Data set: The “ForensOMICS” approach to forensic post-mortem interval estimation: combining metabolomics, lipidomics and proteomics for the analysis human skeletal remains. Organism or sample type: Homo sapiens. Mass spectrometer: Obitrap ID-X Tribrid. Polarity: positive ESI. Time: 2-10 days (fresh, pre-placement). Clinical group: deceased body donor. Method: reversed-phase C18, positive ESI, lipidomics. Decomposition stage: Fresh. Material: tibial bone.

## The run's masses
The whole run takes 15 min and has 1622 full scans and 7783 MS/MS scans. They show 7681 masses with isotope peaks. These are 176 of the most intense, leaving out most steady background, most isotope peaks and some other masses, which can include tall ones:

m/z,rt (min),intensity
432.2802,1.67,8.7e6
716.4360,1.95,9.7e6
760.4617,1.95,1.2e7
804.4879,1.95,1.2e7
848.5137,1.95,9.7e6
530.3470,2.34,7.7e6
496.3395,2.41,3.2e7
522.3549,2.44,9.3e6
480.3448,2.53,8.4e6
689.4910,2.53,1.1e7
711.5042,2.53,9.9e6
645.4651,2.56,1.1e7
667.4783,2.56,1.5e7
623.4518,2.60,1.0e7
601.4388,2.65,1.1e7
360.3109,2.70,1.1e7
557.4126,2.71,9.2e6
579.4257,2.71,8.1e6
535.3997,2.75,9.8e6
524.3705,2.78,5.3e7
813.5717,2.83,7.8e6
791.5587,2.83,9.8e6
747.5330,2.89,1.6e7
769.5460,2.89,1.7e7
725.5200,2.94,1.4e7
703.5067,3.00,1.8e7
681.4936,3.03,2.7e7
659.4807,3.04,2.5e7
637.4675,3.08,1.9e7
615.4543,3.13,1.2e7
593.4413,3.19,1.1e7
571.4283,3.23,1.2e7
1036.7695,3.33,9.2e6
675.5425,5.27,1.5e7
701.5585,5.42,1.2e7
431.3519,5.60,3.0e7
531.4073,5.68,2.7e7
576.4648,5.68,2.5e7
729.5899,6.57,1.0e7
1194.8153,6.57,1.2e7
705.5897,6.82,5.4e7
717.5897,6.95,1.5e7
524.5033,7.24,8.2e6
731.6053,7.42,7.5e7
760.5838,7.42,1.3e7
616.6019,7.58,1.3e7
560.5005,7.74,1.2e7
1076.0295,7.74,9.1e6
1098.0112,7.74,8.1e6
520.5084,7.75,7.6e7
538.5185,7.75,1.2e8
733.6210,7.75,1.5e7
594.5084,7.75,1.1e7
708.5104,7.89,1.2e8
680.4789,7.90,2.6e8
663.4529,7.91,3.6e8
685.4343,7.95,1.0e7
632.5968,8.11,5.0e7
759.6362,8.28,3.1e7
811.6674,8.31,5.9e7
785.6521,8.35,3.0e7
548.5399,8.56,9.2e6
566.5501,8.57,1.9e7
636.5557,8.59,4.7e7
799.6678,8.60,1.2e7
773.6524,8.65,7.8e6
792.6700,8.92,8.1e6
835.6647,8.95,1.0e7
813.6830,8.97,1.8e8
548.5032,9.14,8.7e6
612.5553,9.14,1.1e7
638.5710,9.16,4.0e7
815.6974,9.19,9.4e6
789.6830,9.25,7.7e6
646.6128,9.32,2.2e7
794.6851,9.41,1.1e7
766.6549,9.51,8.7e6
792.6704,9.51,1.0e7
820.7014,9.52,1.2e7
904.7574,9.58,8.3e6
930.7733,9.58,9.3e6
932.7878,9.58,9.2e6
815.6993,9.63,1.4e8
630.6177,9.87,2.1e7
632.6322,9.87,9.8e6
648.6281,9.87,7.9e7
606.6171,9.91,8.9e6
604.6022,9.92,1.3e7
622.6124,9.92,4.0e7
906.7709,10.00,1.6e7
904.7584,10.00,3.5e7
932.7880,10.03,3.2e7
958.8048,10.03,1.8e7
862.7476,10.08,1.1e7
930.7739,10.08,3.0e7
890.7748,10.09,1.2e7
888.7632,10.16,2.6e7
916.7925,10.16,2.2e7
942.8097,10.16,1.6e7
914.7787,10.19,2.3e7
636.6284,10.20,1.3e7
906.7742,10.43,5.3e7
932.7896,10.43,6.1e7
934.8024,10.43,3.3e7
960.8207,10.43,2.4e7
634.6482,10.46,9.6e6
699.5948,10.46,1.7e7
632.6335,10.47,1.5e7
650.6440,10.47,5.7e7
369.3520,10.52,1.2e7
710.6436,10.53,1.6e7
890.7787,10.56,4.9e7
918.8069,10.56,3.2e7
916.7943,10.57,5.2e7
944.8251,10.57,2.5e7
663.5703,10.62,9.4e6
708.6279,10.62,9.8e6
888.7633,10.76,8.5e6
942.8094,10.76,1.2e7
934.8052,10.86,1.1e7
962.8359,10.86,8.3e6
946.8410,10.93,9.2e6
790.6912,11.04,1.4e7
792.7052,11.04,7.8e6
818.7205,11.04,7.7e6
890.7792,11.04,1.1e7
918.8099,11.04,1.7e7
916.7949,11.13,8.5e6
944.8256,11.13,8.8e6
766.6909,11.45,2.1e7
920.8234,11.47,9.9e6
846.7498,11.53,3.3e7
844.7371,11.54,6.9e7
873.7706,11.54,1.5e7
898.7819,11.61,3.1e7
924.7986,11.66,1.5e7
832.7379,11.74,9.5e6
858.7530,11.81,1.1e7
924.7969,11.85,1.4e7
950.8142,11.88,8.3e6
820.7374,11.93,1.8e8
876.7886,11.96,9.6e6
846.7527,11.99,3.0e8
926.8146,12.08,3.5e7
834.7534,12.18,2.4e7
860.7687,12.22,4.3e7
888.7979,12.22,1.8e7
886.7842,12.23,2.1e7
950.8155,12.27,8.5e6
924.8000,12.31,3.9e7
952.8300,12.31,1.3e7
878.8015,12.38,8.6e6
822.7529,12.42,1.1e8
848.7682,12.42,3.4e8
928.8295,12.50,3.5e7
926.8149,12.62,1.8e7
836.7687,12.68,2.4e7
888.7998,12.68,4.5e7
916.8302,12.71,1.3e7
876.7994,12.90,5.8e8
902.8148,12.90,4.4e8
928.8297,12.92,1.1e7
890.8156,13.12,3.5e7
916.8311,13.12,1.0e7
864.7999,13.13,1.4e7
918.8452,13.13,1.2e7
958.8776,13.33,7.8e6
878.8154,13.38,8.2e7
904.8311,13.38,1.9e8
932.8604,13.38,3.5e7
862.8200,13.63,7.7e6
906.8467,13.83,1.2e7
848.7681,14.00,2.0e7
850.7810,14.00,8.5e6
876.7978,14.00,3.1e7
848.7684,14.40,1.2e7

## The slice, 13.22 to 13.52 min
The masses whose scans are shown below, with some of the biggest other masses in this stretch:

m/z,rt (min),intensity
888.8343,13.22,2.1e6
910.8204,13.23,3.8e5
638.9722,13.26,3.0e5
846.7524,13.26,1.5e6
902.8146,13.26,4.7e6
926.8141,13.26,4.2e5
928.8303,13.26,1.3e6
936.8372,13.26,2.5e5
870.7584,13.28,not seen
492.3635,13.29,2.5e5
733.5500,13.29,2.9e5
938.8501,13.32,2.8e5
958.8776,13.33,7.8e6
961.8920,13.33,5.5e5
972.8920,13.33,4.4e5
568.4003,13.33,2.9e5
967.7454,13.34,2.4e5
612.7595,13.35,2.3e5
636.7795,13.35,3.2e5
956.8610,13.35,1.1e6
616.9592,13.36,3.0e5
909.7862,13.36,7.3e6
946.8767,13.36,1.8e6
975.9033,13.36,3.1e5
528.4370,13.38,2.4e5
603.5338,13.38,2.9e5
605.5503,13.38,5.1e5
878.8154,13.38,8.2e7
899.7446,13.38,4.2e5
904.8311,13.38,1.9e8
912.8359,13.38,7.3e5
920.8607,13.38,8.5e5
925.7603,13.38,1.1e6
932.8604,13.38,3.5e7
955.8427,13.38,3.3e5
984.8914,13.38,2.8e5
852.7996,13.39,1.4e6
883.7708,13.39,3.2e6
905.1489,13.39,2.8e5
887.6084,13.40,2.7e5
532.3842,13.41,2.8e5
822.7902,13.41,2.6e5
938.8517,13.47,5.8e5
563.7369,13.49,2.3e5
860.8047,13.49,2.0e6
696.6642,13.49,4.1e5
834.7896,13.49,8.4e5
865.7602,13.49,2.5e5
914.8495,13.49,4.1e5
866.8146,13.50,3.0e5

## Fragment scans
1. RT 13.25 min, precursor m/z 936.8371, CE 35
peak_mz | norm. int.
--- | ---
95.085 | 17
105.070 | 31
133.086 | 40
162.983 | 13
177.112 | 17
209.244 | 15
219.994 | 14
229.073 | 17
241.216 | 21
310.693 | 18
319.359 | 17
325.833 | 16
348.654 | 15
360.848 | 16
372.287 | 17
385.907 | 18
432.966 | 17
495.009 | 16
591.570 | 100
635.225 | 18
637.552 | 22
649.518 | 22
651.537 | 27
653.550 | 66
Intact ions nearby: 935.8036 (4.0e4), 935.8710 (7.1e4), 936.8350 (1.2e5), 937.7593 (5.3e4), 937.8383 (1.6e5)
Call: Low-mass fragments fit 105.070 C8H9+, 95.085 C7H11+. No confident formula. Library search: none.

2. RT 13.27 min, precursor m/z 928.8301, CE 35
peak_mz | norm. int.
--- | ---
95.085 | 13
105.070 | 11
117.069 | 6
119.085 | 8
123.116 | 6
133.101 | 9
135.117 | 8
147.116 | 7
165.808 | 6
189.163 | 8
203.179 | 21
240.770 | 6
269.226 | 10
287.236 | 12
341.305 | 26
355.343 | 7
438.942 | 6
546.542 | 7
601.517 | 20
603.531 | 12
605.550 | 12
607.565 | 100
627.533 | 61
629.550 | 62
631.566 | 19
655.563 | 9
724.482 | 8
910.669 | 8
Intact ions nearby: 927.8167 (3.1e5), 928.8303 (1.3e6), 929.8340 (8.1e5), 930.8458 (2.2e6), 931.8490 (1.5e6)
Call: Ion C59H110NO6+, likely [M+NH4]+ of C59H106O6; structure open. Estimated probability 0.96.
Fragment ions:
- 95.085: C7H11+
- 105.070: C8H9+
- 117.069: C9H9+
- 119.085: C9H11+
- 123.116: C9H15+
- 135.117: C10H15+
- 147.116: C11H15+
- 189.163: C14H21+
- 203.179: C15H23+
- 269.226: C20H29+
- 287.236: C20H31O+
- 341.305: C21H41O3+
- 601.517: C39H69O4+
- 603.531: C39H71O4+
- 605.550: C39H73O4+
- 607.565: C39H75O4+
- 627.533: C41H71O4+
- 629.550: C41H73O4+
- 631.566: C41H75O4+
- 655.563: C43H75O4+

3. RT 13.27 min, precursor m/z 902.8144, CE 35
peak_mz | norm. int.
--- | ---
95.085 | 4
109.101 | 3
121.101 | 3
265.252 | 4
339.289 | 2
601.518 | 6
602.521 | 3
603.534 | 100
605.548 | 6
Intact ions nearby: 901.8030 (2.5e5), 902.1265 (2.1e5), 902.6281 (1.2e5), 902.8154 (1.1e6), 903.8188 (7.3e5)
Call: Level 3: TG 54:3 | C57H104O6 | [M+NH4]+.
Fragment ions:
- 95.085: C7H11+
- 265.252: C18H33O+
- 601.518: C39H69O4+
- 603.534: C39H71O4+
- 605.548: C39H73O4+

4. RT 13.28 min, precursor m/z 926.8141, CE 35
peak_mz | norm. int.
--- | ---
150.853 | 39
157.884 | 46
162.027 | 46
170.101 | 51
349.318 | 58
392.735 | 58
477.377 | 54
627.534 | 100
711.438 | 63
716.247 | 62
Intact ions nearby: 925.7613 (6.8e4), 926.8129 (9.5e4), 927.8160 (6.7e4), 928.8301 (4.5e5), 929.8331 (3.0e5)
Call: Composition C57H109NNaO6+; not identified further. Another ion of the same compound would help confirm this. Some main peaks are unassigned, so the spectrum may be mixed.

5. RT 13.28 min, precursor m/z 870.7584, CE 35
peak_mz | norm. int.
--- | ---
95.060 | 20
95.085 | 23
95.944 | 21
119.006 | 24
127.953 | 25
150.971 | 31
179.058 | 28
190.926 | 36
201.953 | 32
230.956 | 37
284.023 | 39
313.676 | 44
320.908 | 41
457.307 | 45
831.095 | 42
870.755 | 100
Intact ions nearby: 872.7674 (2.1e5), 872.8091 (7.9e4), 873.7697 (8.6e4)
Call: Best ion formula, uncertain: C56H101O6+. What was isolated is the M+1 isotope of that ion.

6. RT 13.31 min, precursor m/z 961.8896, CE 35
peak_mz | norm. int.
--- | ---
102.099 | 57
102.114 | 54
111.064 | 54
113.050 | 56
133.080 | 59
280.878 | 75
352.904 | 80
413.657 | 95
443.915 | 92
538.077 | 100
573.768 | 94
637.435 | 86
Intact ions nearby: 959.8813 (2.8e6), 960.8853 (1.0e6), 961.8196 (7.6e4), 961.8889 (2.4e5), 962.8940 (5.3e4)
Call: Best ion formula, uncertain: C60H117N2O6+. Another ion of the same compound would help confirm this. Some main peaks are unassigned, so the spectrum may be mixed.

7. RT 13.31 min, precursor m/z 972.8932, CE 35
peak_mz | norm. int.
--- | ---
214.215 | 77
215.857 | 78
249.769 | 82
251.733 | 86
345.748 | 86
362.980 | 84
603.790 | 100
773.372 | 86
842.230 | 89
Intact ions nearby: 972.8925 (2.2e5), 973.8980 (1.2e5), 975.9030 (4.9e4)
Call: Best ion formula, uncertain: C62H118NO6+. Some main peaks are unassigned, so the spectrum may be mixed.

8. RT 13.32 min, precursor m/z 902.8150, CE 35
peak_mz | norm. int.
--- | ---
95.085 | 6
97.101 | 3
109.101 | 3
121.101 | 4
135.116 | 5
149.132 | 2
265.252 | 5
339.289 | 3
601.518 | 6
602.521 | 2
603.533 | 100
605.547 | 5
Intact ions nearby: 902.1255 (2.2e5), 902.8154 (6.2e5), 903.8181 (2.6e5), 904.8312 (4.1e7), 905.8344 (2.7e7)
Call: triacylglycerol; TG 54:3; C57H104O6; [M+NH4]+.
Fragment ions:
- 95.085: C7H11+
- 135.116: C10H15+
- 265.252: C18H33O+
- 601.518: C39H69O4+
- 603.533: C39H71O4+
- 605.547: C39H73O4+

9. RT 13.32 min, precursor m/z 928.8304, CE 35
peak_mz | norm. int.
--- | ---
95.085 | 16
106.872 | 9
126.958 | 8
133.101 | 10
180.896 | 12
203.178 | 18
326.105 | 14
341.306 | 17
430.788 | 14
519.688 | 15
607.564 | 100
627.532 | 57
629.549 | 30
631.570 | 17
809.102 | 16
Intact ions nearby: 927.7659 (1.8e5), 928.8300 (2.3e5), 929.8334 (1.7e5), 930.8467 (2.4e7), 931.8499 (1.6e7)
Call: Lipid: TG 56:4 (C59H106O6, [M+NH4]+).
Fragment ions:
- 95.085: C7H11+
- 203.178: C15H23+
- 341.306: C24H39N+•
- 607.564: C39H75O4+
- 627.532: C41H71O4+
- 629.549: C41H73O4+

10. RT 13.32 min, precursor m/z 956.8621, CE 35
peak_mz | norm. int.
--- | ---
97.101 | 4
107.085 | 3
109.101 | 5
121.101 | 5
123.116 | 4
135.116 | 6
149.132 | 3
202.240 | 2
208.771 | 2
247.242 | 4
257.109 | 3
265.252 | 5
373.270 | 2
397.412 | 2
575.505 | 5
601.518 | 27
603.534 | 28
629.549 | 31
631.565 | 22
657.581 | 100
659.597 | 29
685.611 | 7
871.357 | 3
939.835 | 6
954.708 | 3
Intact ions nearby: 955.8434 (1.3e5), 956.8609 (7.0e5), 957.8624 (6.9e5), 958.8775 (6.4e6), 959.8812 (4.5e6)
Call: Level 3: TG 58:4 | C61H110O6 | [M+NH4]+.
Fragment ions:
- 97.101: C7H13+
- 109.101: C8H13+
- 121.101: C9H13+
- 135.116: C10H15+
- 247.242: C18H31+
- 265.252: C18H33O+
- 601.518: C39H69O4+
- 603.534: C39H71O4+
- 629.549: C41H73O4+
- 631.565: C41H75O4+
- 657.581: C43H77O4+
- 659.597: C43H79O4+
- 685.611: C45H81O4+
- 939.835: C61H111O6+ (loss of NH3)

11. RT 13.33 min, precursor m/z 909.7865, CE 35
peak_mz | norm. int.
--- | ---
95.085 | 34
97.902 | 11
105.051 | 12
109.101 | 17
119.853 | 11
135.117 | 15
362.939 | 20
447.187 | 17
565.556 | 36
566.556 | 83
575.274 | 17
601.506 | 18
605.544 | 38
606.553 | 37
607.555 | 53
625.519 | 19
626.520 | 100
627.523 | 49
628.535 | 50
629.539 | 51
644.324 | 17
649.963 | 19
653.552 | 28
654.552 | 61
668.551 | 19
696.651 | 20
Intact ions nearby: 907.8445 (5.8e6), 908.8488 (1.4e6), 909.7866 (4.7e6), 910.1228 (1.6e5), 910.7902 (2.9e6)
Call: Composition C57H106NaO6+; not identified further. This scan alone may not settle the call.

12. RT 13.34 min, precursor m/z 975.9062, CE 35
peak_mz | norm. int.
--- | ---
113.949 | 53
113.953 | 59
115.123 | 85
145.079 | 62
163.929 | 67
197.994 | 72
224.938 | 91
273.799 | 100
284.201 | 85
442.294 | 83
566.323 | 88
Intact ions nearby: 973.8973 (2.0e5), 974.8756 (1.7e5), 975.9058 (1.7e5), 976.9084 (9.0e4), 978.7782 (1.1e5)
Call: Composition C61H119N2O6+; not identified further. Another ion of the same compound would help confirm this. Some main peaks are unassigned, so the spectrum may be mixed.

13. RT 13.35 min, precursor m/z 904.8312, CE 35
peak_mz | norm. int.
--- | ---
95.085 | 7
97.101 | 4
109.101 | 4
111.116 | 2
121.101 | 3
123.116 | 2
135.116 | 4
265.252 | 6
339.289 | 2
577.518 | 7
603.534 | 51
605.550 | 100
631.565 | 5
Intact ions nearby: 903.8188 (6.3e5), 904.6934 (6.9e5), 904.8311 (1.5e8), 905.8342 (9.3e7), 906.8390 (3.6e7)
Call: Appears at about the same time as scan 11, and the two masses fit one molecule, C57H106O6, as [M+Na]+ there and [M+NH4]+ here. [M+NH4]+ of TG 54:2, C57H106O6 (rule-based lipid annotation). Sum composition; the individual chains are not resolved.
Fragment ions:
- 95.085: C7H11+
- 109.101: C8H13+
- 265.252: C18H33O+
- 577.518: C37H69O4+
- 603.534: C39H71O4+
- 605.550: C39H73O4+
- 631.565: C41H75O4+

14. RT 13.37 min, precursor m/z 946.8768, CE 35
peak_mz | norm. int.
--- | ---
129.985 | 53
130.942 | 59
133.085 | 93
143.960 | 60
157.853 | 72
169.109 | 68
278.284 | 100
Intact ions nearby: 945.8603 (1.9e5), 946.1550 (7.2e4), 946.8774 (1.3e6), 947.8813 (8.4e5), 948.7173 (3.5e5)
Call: Best ion formula, uncertain: C60H116NO6+. Estimated probability 0.72.
Fragment ions:
- 278.284: C19H36N+

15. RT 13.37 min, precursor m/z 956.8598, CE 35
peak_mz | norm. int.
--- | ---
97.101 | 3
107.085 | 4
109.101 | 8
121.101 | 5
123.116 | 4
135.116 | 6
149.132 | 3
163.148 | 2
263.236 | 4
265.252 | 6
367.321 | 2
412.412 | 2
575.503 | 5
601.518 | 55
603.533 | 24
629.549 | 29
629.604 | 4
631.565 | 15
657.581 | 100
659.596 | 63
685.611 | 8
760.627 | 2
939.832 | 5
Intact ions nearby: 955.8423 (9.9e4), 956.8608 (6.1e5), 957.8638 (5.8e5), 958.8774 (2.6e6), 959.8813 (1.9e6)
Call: Ion C61H114NO6+, likely [M+NH4]+ of C61H110O6; structure open. Estimated probability 0.98. Class: Glycerolipids.
Fragment ions:
- 107.085: C8H11+
- 109.101: C8H13+
- 121.101: C9H13+
- 135.116: C10H15+
- 263.236: C18H31O+
- 265.252: C18H33O+
- 575.503: C37H67O4+
- 601.518: C39H69O4+
- 603.533: C39H71O4+
- 629.549: C41H73O4+
- 631.565: C41H75O4+
- 657.581: C43H77O4+
- 659.596: C43H79O4+
- 685.611: C45H81O4+
- 939.832: C61H111O6+ (loss of NH3)

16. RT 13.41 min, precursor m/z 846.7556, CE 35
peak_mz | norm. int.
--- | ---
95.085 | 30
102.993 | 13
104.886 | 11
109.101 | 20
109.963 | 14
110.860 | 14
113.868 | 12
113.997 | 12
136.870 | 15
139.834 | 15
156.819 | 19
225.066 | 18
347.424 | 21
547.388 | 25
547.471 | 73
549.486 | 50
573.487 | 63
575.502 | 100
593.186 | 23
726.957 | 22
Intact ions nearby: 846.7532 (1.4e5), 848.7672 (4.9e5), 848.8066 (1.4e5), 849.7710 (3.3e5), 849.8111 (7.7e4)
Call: Lipid: TG 50:3 (C53H96O6, [M+NH4]+).
Fragment ions:
- 95.085: C7H11+
- 109.101: C8H13+
- 547.471: C35H63O4+
- 549.486: C35H65O4+
- 573.487: C37H65O4+
- 575.502: C37H67O4+

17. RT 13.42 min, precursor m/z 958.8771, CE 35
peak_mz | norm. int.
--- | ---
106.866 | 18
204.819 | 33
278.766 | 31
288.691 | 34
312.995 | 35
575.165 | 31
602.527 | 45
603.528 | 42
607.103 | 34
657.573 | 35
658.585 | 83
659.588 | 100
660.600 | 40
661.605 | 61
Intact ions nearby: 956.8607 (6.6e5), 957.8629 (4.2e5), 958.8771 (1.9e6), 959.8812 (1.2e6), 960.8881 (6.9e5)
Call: Composition C61H116NO6+; not identified further.

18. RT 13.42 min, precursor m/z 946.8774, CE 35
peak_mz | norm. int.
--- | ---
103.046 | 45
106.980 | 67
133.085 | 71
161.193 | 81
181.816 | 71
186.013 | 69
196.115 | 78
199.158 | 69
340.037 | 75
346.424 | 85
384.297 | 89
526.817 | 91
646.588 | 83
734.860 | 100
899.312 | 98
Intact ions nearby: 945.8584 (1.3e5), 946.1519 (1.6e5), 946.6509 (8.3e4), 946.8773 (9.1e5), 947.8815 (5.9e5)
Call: Best ion formula, uncertain: C60H116NO6+. Some main peaks are unassigned, so the spectrum may be mixed.

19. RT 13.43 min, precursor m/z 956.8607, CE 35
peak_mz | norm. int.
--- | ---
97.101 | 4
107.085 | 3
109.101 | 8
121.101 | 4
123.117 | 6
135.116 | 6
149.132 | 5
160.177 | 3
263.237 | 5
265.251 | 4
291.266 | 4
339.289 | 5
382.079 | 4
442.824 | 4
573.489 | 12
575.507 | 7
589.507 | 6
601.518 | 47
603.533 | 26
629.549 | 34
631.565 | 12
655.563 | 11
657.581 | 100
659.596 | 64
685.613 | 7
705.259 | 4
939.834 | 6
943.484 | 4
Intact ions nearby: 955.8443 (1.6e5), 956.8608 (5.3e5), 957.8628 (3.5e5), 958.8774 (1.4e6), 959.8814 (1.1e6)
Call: triacylglycerol; TG 58:4; C61H110O6; [M+NH4]+.
Fragment ions:
- 109.101: C8H13+
- 123.117: C9H15+
- 135.116: C10H15+
- 149.132: C11H17+
- 265.251: C18H33O+
- 339.289: C21H39O3+
- 601.518: C39H69O4+
- 603.533: C39H71O4+
- 629.549: C41H73O4+
- 631.565: C41H75O4+
- 655.563: C43H75O4+
- 657.581: C43H77O4+
- 659.596: C43H79O4+
- 685.613: C45H81O4+
- 939.834: C61H111O6+ (loss of NH3)

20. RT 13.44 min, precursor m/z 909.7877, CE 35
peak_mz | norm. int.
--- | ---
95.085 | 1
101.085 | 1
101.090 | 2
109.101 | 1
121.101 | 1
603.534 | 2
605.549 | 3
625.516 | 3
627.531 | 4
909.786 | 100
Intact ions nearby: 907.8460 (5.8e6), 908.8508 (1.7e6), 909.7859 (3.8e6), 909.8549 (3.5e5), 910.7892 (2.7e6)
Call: Appears at about the same time as scan 13, and together they fit one molecule, C57H106O6, as [M+NH4]+ there and [M+Na]+ here. So this ion is probably C57H106NaO6+.
Fragment ions:
- 95.085: C7H11+
- 109.101: C8H13+
- 121.101: C9H13+
- 603.534: C39H71O4+
- 605.549: C39H73O4+
- 625.516: C39H70NaO4+
- 909.786: C57H106NaO6+ precursor

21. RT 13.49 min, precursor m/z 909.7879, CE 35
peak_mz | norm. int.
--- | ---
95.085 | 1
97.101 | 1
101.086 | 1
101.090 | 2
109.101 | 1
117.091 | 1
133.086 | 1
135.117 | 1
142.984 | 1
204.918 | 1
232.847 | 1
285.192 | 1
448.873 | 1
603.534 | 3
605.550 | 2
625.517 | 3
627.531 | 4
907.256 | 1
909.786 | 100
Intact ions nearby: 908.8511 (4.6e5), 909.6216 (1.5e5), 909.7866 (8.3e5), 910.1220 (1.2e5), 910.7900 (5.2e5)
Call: Elutes with scan 13, and the two masses fit one molecule, C57H106O6, as [M+NH4]+ there and [M+Na]+ here. That would make the ion C57H106NaO6+.
Fragment ions:
- 95.085: C7H11+
- 97.101: C7H13+
- 109.101: C8H13+
- 117.091: C6H13O2+
- 135.117: C10H15+
- 603.534: C39H71O4+
- 605.550: C39H73O4+
- 625.517: C39H70NaO4+
- 909.786: C57H106NaO6+ precursor

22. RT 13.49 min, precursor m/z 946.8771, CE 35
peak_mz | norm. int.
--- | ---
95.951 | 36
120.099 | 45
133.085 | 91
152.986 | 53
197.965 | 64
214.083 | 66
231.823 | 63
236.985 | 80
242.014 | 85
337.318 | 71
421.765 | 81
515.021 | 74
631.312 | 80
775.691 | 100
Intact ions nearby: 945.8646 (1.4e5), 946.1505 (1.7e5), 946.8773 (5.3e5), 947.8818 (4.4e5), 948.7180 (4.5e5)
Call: Best ion formula, uncertain: C60H116NO6+. This scan alone may not settle the call. Some main peaks are unassigned, so the spectrum may be mixed.

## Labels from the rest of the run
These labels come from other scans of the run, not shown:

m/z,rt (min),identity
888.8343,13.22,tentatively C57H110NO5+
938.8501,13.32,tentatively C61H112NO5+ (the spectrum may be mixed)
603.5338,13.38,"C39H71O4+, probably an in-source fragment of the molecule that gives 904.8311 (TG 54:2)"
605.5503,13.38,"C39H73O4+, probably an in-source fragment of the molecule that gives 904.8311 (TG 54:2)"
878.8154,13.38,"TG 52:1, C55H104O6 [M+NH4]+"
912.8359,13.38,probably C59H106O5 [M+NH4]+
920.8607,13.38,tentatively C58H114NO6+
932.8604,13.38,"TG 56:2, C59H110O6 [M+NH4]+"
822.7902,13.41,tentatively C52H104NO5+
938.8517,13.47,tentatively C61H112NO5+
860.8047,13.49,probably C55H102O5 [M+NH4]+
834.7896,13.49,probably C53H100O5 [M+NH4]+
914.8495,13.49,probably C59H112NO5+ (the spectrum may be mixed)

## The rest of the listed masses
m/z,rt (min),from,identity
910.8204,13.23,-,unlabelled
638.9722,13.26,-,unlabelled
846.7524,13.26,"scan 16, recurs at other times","TG 50:3, C53H96O6 [M+NH4]+ (perhaps background, or a peak's tail)"
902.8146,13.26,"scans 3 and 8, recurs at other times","TG 54:3, C57H104O6 [M+NH4]+ (perhaps background, or a peak's tail)"
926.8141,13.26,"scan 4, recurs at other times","probably C57H109NNaO6+ (the spectrum may be mixed) (perhaps background, or a peak's tail)"
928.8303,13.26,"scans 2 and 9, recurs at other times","TG 56:4, C59H106O6 [M+NH4]+ (perhaps background, or a peak's tail)"
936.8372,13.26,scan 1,unlabelled
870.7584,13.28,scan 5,"perhaps an isotope peak of C56H101O6+ (not in the survey scan, so doubtful)"
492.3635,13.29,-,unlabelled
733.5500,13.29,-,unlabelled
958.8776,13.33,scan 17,probably C61H116NO6+
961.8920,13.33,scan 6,tentatively C60H117N2O6+ (the spectrum may be mixed)
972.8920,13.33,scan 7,tentatively C62H118NO6+ (the spectrum may be mixed)
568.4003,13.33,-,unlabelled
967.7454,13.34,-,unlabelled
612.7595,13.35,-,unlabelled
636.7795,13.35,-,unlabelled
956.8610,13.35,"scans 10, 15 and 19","TG 58:4, C61H110O6 [M+NH4]+"
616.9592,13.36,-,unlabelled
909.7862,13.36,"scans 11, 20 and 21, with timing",probably [M+Na]+ of the molecule that gives 904.8311 (TG 54:2)
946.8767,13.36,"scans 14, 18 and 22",tentatively C60H116NO6+
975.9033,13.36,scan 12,probably C61H119N2O6+ (the spectrum may be mixed)
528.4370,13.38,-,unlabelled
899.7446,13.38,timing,probably [M+K]+ of the molecule that gives 878.8154 (TG 52:1)
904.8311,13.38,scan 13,"TG 54:2, C57H106O6 [M+NH4]+"
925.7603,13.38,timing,probably [M+K]+ of the molecule that gives 904.8311 (TG 54:2)
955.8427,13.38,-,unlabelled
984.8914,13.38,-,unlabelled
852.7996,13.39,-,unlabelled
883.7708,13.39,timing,probably [M+Na]+ of the molecule that gives 878.8154 (TG 52:1)
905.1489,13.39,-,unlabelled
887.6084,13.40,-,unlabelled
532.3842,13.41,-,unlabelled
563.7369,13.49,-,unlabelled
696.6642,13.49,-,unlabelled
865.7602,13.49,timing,probably [M+Na]+ of the molecule that gives 860.8047 (C55H102O5)
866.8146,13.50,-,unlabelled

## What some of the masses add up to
- At 13.38 min, 5 masses probably come from one molecule, TG 54:2 (C57H106O6): 904.8311 [M+NH4]+, 909.7862 [M+Na]+, 925.7603 [M+K]+, 603.5338 fragment and 605.5503 fragment.
- At 13.38 min, 3 masses probably come from one molecule, TG 52:1 (C55H104O6): 878.8154 [M+NH4]+, 883.7708 [M+Na]+ and 899.7446 [M+K]+.
- At 13.49 min, 2 masses probably come from one molecule, C55H102O5: 860.8047 [M+NH4]+ and 865.7602 [M+Na]+.